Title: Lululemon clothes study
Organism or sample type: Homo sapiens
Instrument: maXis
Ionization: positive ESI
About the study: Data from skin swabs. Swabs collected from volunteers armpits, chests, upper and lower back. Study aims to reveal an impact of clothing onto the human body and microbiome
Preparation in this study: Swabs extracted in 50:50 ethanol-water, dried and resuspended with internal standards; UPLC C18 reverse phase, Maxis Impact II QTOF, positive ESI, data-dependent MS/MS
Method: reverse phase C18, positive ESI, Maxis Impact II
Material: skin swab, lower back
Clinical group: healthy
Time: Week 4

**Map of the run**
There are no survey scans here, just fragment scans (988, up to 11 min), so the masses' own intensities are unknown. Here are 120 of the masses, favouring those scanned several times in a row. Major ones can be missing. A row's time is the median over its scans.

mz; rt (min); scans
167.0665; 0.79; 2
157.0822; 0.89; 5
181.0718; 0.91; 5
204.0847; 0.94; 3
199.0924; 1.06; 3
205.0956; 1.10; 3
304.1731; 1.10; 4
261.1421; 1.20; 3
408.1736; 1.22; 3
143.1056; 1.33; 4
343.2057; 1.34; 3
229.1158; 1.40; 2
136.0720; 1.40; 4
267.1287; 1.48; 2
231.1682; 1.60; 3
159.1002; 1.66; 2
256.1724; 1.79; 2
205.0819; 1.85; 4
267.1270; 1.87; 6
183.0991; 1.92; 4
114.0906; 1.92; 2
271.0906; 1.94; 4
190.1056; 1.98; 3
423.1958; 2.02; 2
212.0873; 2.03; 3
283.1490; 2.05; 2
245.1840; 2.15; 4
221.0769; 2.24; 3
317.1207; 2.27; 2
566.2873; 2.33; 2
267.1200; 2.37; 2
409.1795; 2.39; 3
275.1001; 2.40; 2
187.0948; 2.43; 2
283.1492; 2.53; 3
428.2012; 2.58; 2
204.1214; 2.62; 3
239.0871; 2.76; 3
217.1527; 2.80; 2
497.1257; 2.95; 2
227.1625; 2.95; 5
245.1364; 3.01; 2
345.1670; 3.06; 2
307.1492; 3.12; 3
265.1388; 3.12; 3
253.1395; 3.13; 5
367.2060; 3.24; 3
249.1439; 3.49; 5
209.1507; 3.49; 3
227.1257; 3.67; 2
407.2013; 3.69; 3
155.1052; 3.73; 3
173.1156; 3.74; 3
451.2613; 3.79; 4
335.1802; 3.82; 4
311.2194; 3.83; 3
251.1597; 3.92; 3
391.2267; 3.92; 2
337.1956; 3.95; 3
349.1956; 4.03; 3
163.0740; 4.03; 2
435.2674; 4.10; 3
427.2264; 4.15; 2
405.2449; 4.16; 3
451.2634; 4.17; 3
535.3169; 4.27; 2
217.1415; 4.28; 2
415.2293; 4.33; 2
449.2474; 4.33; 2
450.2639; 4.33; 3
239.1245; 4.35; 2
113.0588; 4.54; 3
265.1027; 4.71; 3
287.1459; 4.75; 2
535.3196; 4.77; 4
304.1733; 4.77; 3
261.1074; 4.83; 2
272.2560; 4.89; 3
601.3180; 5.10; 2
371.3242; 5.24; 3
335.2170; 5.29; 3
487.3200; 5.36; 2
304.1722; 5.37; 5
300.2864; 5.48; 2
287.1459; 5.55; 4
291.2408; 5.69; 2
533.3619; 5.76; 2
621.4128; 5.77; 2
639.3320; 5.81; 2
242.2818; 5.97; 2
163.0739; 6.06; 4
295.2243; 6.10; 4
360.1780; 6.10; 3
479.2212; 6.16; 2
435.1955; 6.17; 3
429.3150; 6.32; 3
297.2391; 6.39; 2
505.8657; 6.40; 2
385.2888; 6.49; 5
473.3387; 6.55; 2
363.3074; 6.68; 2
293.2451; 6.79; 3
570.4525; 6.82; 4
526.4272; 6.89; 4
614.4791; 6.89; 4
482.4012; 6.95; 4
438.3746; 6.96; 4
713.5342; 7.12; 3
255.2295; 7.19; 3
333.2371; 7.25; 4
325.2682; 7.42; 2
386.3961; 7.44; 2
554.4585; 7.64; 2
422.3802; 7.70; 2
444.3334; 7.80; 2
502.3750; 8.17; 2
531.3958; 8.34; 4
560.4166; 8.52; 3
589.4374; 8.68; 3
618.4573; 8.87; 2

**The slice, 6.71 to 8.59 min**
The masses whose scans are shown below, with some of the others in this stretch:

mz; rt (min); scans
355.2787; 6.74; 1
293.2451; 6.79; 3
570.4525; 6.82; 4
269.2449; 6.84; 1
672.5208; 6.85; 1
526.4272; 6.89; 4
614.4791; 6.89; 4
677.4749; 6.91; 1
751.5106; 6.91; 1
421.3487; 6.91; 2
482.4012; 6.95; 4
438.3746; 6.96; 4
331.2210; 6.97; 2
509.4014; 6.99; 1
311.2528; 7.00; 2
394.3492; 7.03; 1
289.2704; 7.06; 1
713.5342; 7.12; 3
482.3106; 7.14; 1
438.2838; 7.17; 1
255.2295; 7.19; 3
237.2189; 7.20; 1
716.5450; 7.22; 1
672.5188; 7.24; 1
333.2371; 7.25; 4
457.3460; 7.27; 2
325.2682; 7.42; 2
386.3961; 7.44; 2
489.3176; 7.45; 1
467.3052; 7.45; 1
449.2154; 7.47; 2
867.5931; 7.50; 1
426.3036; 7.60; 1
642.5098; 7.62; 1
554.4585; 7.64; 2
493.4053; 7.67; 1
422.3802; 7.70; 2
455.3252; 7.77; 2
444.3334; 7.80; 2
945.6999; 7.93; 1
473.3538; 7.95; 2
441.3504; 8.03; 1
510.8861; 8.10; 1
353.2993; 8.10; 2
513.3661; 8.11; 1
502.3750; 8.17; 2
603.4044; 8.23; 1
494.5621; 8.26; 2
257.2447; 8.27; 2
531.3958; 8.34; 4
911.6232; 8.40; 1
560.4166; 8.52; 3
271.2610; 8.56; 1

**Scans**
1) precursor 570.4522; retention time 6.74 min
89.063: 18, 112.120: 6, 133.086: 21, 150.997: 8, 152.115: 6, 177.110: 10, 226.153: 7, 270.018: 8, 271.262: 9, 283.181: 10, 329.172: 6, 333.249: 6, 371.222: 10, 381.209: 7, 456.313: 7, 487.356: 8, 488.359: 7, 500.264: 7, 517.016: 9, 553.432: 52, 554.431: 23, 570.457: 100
The ion is C29H64NO9+. (p = 0.93). Class: Organooxygen compounds. This scan alone may not settle the call.
Peak assignments: 133.086: C6H13O3+; 177.110: C8H17O4+; 271.262: C17H35O2+; 456.313: C21H46NO9+; 553.432: C29H61O9+ (loss of NH3); 554.431: C28H60NO9+ (loss of CH4); 570.457: C29H64NO9+ (precursor)

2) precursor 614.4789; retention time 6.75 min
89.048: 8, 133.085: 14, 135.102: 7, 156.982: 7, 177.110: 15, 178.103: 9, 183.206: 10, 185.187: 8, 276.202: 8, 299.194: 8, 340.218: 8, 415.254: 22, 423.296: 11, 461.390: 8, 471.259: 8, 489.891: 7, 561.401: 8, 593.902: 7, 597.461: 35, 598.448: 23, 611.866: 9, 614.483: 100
Best ion formula, uncertain: C31H68NO10+. This scan alone may not settle the call.

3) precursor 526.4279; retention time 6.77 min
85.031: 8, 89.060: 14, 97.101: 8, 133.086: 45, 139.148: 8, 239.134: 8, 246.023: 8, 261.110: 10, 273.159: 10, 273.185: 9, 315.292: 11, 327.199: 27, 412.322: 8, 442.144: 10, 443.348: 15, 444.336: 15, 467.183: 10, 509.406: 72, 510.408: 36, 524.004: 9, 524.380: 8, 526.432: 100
Ion C27H60NO8+, likely [M+NH4]+ of C27H56O8; structure open. (p = 0.83). Class: Organooxygen compounds. This scan alone may not settle the call.
Candidates for C27H56O8 [M+NH4]+, with the chance of each: 0.18 CCCCCCCCCCCCCOCCOCCOCCOCCOCCOCCOCCO; 0.13 CC(C)CCCCCCCCCCOCCOCCOCCOCCOCCOCCOCCO; 0.69 other
Peak assignments: 97.101: C7H13+; 139.148: C10H19+; 273.185: C18H25O2+; 327.199: C14H31O8+; 509.406: C27H57O8+ (loss of NH3); 526.432: C27H60NO8+ (precursor)

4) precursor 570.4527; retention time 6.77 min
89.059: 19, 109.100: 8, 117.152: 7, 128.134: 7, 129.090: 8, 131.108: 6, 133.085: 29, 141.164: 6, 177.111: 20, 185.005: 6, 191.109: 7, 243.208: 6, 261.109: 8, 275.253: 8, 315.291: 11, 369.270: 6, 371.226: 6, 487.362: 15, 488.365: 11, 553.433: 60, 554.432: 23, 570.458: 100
The ion is C29H64NO9+. (p = 0.91). Class: Organooxygen compounds. This scan alone may not settle the call.
Peak assignments: 89.059: C4H9O2+; 109.100: C8H13+; 129.090: C7H13O2+; 131.108: C7H15O2+; 133.085: C6H13O3+; 141.164: C10H21+; 177.111: C8H17O4+; 191.109: C12H15O2+; 371.226: C16H35O9+; 553.433: C29H61O9+ (loss of NH3); 554.432: C28H60NO9+ (loss of CH4); 570.458: C29H64NO9+ (precursor)

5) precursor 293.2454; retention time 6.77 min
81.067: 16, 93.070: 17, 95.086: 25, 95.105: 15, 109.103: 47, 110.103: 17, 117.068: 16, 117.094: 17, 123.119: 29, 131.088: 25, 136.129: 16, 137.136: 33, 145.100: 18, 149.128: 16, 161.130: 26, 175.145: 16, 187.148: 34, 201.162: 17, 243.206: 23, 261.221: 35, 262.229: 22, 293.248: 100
Best ion formula, uncertain: C19H33O2+. Much of the strong signal is not assigned to this ion.

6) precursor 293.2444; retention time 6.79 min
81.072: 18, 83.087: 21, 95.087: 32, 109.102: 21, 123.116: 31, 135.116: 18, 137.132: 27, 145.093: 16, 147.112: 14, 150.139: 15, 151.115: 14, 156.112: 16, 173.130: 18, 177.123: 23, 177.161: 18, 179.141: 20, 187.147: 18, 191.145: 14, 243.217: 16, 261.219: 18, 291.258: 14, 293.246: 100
Best ion formula, uncertain: C19H33O2+. This scan alone may not settle the call.

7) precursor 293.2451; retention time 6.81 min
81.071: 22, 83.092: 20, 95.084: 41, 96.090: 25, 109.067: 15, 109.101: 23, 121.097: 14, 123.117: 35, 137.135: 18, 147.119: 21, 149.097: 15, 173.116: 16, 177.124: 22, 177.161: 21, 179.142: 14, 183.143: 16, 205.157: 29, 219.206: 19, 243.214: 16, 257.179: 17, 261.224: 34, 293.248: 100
Ion C19H33O2+, likely [M+H]+ of C19H32O2; structure open.

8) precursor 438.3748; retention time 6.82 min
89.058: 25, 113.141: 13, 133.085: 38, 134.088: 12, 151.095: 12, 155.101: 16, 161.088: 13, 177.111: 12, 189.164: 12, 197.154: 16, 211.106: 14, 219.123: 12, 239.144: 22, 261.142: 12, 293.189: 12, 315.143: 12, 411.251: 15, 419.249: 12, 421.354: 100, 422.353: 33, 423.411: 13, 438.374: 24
The ion is C23H52NO6+. (p = 0.92). Class: Organooxygen compounds. This scan alone may not settle the call.
Peak assignments: 151.095: C6H15O4+; 189.164: C14H21+; 197.154: C12H21O2+; 219.123: C10H19O5+; 421.354: C23H49O6+ (loss of NH3); 422.353: C22H48NO6+ (loss of CH4); 438.374: C23H52NO6+ (precursor)

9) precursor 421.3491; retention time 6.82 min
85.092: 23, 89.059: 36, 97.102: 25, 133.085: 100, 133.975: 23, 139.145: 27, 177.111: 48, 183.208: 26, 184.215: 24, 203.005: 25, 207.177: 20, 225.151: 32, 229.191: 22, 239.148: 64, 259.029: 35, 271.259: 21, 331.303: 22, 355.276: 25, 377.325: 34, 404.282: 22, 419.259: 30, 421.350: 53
Best ion formula, uncertain: C23H49O6+. This scan alone may not settle the call. Much of the strong signal is not assigned to this ion.

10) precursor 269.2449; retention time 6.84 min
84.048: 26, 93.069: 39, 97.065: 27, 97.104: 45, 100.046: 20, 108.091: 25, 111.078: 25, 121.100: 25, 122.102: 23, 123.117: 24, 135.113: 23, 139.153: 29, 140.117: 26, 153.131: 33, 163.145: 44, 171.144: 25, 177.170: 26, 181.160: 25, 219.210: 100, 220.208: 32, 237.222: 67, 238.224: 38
Best ion formula, uncertain: C17H33O2+. Much of the strong signal is not assigned to this ion.

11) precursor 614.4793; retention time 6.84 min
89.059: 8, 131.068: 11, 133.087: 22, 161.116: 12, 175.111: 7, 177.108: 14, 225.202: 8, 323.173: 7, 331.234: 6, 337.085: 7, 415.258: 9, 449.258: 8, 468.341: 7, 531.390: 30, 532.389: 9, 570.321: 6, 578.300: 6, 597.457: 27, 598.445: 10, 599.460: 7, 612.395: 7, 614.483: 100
Best ion formula, uncertain: C31H68NO10+. This scan alone may not settle the call.

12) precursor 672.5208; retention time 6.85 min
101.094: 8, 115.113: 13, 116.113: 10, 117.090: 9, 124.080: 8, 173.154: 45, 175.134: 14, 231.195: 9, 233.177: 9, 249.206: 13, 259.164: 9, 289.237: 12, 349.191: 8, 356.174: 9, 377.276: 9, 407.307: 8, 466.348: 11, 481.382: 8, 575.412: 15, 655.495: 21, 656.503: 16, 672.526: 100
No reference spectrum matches. Ranked ion formulas (unconfirmed): C41H70NO6+ 0.46. Mass differences fit NH3 to 655.495. By mass alone: 115.113 C7H15O+.

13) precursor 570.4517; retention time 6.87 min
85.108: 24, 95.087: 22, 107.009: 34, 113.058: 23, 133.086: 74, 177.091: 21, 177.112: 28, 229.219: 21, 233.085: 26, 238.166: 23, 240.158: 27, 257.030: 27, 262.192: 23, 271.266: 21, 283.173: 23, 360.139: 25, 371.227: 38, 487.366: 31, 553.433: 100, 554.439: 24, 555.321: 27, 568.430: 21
Best ion formula, uncertain: C29H64NO9+. This scan alone may not settle the call. (p = 0.68).
Peak assignments: 95.087: C7H11+; 113.058: C6H9O2+; 133.086: C6H13O3+; 177.091: C11H13O2+; 177.112: C8H17O4+; 229.219: C14H29O2+; 238.166: C10H24NO5+; 240.158: C13H22NO3+; 271.266: C17H35O2+; 371.227: C16H35O9+; 553.433: C29H61O9+ (loss of NH3)

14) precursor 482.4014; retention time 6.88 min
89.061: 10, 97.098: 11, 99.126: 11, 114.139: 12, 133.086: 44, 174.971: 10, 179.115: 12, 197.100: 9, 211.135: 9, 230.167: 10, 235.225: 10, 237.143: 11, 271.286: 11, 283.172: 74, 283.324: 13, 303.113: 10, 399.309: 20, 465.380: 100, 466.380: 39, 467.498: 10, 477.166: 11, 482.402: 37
Best ion formula, uncertain: C25H56NO7+. This scan alone may not settle the call. (p = 0.75).
Candidates for C25H52O7 [M+NH4]+, with the chance of each: 0.21 CCCCCCCCCCCCCOCCOCCOCCOCCOCCOCCO; 0.10 CC(C)CCCCCCCCCCOCCOCCOCCOCCOCCOCCO; 0.69 other
Peak assignments: 283.172: C12H27O7+; 465.380: C25H53O7+ (loss of NH3); 482.402: C25H56NO7+ (precursor)

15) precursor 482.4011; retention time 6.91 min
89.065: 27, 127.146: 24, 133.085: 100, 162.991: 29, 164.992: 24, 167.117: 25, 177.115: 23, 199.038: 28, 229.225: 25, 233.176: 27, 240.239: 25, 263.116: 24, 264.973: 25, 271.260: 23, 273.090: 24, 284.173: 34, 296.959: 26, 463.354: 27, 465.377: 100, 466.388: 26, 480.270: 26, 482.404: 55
Best ion formula, uncertain: C25H56NO7+. This scan alone may not settle the call. Much of the strong signal is not assigned to this ion.

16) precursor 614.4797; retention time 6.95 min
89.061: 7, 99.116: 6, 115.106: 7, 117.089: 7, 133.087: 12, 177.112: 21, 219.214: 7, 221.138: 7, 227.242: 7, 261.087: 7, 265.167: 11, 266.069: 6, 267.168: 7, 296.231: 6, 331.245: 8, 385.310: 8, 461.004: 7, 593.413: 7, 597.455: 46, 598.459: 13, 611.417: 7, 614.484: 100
The ion is C31H68NO10+. (p = 0.93). Class: Organooxygen compounds. This scan alone may not settle the call.
Peak assignments: 89.061: C4H9O2+; 99.116: C7H15+; 133.087: C6H13O3+; 177.112: C8H17O4+; 221.138: C10H21O5+; 597.455: C31H65O10+ (loss of NH3); 614.484: C31H68NO10+ (precursor)

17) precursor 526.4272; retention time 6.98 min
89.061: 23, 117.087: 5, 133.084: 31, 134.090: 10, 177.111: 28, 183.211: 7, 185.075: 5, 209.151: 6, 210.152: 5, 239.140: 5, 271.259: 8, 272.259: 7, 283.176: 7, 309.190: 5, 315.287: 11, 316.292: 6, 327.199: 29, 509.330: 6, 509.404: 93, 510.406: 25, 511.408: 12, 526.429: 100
Ion C27H60NO8+, likely [M+NH4]+ of C27H56O8; structure open. (p = 0.87). Class: Organooxygen compounds.
Candidates for C27H56O8 [M+NH4]+, with the chance of each: 0.22 CCCCCCCCCCCCCOCCOCCOCCOCCOCCOCCOCCO; 0.16 CC(C)CCCCCCCCCCOCCOCCOCCOCCOCCOCCOCCO; 0.62 other
Peak assignments: 183.211: C13H27+; 272.259: C16H34NO2+; 283.176: C12H27O7+; 327.199: C14H31O8+; 509.404: C27H57O8+ (loss of NH3); 526.429: C27H60NO8+ (precursor)

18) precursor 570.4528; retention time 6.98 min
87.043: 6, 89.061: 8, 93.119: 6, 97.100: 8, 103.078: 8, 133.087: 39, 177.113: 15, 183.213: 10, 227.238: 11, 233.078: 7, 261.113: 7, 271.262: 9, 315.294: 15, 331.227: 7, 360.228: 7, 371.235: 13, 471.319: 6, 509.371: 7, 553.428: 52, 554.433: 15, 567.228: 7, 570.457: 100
The ion is C29H64NO9+. This scan alone may not settle the call.

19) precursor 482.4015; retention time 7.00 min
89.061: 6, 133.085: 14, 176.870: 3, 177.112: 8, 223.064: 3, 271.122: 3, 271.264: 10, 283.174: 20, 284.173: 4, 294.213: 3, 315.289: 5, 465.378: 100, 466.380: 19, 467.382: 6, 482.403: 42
Ion C25H56NO7+, likely [M+NH4]+ of C25H52O7; structure open. (p = 0.87). Class: Organooxygen compounds.
Candidates for C25H52O7 [M+NH4]+, with the chance of each: 0.33 CCCCCCCCCCCCCOCCOCCOCCOCCOCCOCCO; 0.15 CC(C)CCCCCCCCCCOCCOCCOCCOCCOCCOCCO; 0.52 other
Peak assignments: 283.174: C12H27O7+; 284.173: C11H26NO7+; 465.378: C25H53O7+ (loss of NH3); 482.403: C25H56NO7+ (precursor)

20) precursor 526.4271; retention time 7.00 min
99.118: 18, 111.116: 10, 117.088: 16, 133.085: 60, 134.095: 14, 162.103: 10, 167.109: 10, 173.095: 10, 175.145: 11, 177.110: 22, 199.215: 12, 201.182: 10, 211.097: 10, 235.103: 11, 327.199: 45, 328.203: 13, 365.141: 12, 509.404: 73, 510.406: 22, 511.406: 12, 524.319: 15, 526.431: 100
Best ion formula, uncertain: C27H60NO8+. This scan alone may not settle the call.

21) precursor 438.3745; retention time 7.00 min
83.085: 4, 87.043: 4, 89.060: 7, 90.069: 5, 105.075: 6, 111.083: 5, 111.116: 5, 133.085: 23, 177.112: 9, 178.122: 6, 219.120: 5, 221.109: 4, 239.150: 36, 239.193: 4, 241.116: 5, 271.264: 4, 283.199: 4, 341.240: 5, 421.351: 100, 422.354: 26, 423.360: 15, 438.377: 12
Best ion formula, uncertain: C23H52NO6+. (p = 0.53).
Candidates for C23H48O6 [M+NH4]+, with the chance of each: 0.22 2-[2-[2-[2-(2-tridecoxyethoxy)ethoxy]ethoxy]ethoxy]ethanol, CCCCCCCCCCCCCOCCOCCOCCOCCOCCO; 0.78 other
Peak assignments: 83.085: C6H11+; 87.043: C4H7O2+; 111.116: C8H15+; 178.122: C11H16NO+; 219.120: C10H19O5+; 239.150: C10H23O6+; 421.351: C23H49O6+ (loss of NH3); 438.377: C23H52NO6+ (precursor)

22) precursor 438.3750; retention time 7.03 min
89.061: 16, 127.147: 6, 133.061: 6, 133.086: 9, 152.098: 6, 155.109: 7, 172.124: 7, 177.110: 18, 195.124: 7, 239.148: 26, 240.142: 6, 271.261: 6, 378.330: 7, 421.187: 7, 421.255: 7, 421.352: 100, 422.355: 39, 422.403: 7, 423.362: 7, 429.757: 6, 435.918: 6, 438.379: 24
Ion C23H52NO6+, likely [M+NH4]+ of C23H48O6; structure open. (p = 0.90). Class: Organooxygen compounds.
Candidates for C23H48O6 [M+NH4]+, with the chance of each: 0.37 2-[2-[2-[2-(2-tridecoxyethoxy)ethoxy]ethoxy]ethoxy]ethanol, CCCCCCCCCCCCCOCCOCCOCCOCCOCCO; 0.03 CCCCCCCCCCC(C)COCCOCCOCCOCCOCCO (in silico); 0.60 other
Peak assignments: 127.147: C9H19+; 195.124: C8H19O5+; 239.148: C10H23O6+; 240.142: C9H22NO6+; 421.352: C23H49O6+ (loss of NH3); 438.379: C23H52NO6+ (precursor)

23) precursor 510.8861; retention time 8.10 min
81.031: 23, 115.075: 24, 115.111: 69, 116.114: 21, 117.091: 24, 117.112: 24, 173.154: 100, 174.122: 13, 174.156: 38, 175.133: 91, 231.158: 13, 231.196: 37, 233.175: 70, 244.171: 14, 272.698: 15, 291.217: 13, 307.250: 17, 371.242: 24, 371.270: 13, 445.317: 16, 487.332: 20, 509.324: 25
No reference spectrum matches. No formula scored well. By mass alone: 174.122 C7H16N3O2+, 117.112 C4H13N4+.

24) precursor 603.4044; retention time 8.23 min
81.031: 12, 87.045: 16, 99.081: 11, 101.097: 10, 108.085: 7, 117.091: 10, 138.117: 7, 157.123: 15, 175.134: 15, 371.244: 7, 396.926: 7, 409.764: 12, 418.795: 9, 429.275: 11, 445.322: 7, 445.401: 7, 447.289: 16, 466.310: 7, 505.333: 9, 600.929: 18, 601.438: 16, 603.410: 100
Best ion formula, uncertain: C30H60NaO10+. Another ion of the same compound would help confirm this. (p = 0.70).
Peak assignments: 81.031: C3H6NaO+; 87.045: C4H7O2+; 99.081: C6H11O+; 101.097: C6H13O+; 117.091: C6H13O2+; 157.123: C9H17O2+; 175.134: C9H19O3+; 371.244: C18H36NaO6+; 445.322: C24H45O7+; 445.401: C28H54NaO2+; 447.289: C21H44NaO8+; 603.410: C30H60NaO10+ (precursor)

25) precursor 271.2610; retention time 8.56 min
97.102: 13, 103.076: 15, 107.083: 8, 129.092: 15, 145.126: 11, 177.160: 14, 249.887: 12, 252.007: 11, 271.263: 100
Best ion formula, uncertain: C17H35O2+.

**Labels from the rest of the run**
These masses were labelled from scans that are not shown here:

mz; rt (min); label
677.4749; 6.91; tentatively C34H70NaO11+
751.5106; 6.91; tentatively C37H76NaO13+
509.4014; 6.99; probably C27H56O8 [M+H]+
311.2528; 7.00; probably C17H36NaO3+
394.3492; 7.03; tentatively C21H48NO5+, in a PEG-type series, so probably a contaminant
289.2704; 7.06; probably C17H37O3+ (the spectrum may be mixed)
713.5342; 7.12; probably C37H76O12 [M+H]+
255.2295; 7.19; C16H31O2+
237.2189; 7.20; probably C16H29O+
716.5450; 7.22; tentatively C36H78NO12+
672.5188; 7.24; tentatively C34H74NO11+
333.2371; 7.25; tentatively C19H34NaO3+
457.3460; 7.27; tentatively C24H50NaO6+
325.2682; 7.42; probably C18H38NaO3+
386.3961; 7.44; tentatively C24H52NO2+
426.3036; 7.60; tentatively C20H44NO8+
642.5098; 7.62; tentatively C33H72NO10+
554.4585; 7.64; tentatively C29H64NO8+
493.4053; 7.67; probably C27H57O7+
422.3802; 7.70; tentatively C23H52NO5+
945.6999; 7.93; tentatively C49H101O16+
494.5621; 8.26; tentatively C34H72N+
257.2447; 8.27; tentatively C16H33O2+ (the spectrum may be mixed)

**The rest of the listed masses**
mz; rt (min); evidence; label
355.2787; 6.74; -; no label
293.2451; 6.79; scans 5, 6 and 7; probably C19H32O2 [M+H]+
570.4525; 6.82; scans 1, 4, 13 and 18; probably C29H64NO9+, in a PEG-type series, so probably a contaminant
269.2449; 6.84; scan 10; tentatively C17H33O2+ (the spectrum may be mixed)
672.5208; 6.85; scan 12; no label
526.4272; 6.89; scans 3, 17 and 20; probably C27H56O8 [M+NH4]+, in a PEG-type series, so probably a contaminant
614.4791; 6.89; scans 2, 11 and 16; tentatively C31H68NO10+, in a PEG-type series, so probably a contaminant
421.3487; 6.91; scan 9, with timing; probably [M+H]+ of the molecule that gives 438.3746 (C23H48O6), in a PEG-type series, so probably a contaminant
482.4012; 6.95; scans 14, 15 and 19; probably C25H52O7 [M+NH4]+, in a PEG-type series, so probably a contaminant
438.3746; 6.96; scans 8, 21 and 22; probably C23H48O6 [M+NH4]+, in a PEG-type series, so probably a contaminant
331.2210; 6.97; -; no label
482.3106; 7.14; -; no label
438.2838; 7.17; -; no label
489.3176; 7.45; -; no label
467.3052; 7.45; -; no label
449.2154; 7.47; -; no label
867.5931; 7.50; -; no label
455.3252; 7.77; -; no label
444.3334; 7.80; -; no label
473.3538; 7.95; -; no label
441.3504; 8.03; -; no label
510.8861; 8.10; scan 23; no label
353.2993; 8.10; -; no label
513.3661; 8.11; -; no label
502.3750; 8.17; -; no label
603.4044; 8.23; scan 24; tentatively C30H60NaO10+
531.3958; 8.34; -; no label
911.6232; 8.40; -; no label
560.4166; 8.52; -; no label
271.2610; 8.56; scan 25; tentatively C17H35O2+

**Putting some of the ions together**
- At 6.96 min, 2 masses probably come from one molecule, C23H48O6, in a PEG-type series, so probably a contaminant: 438.3746 [M+NH4]+ and 421.3487 [M+H]+.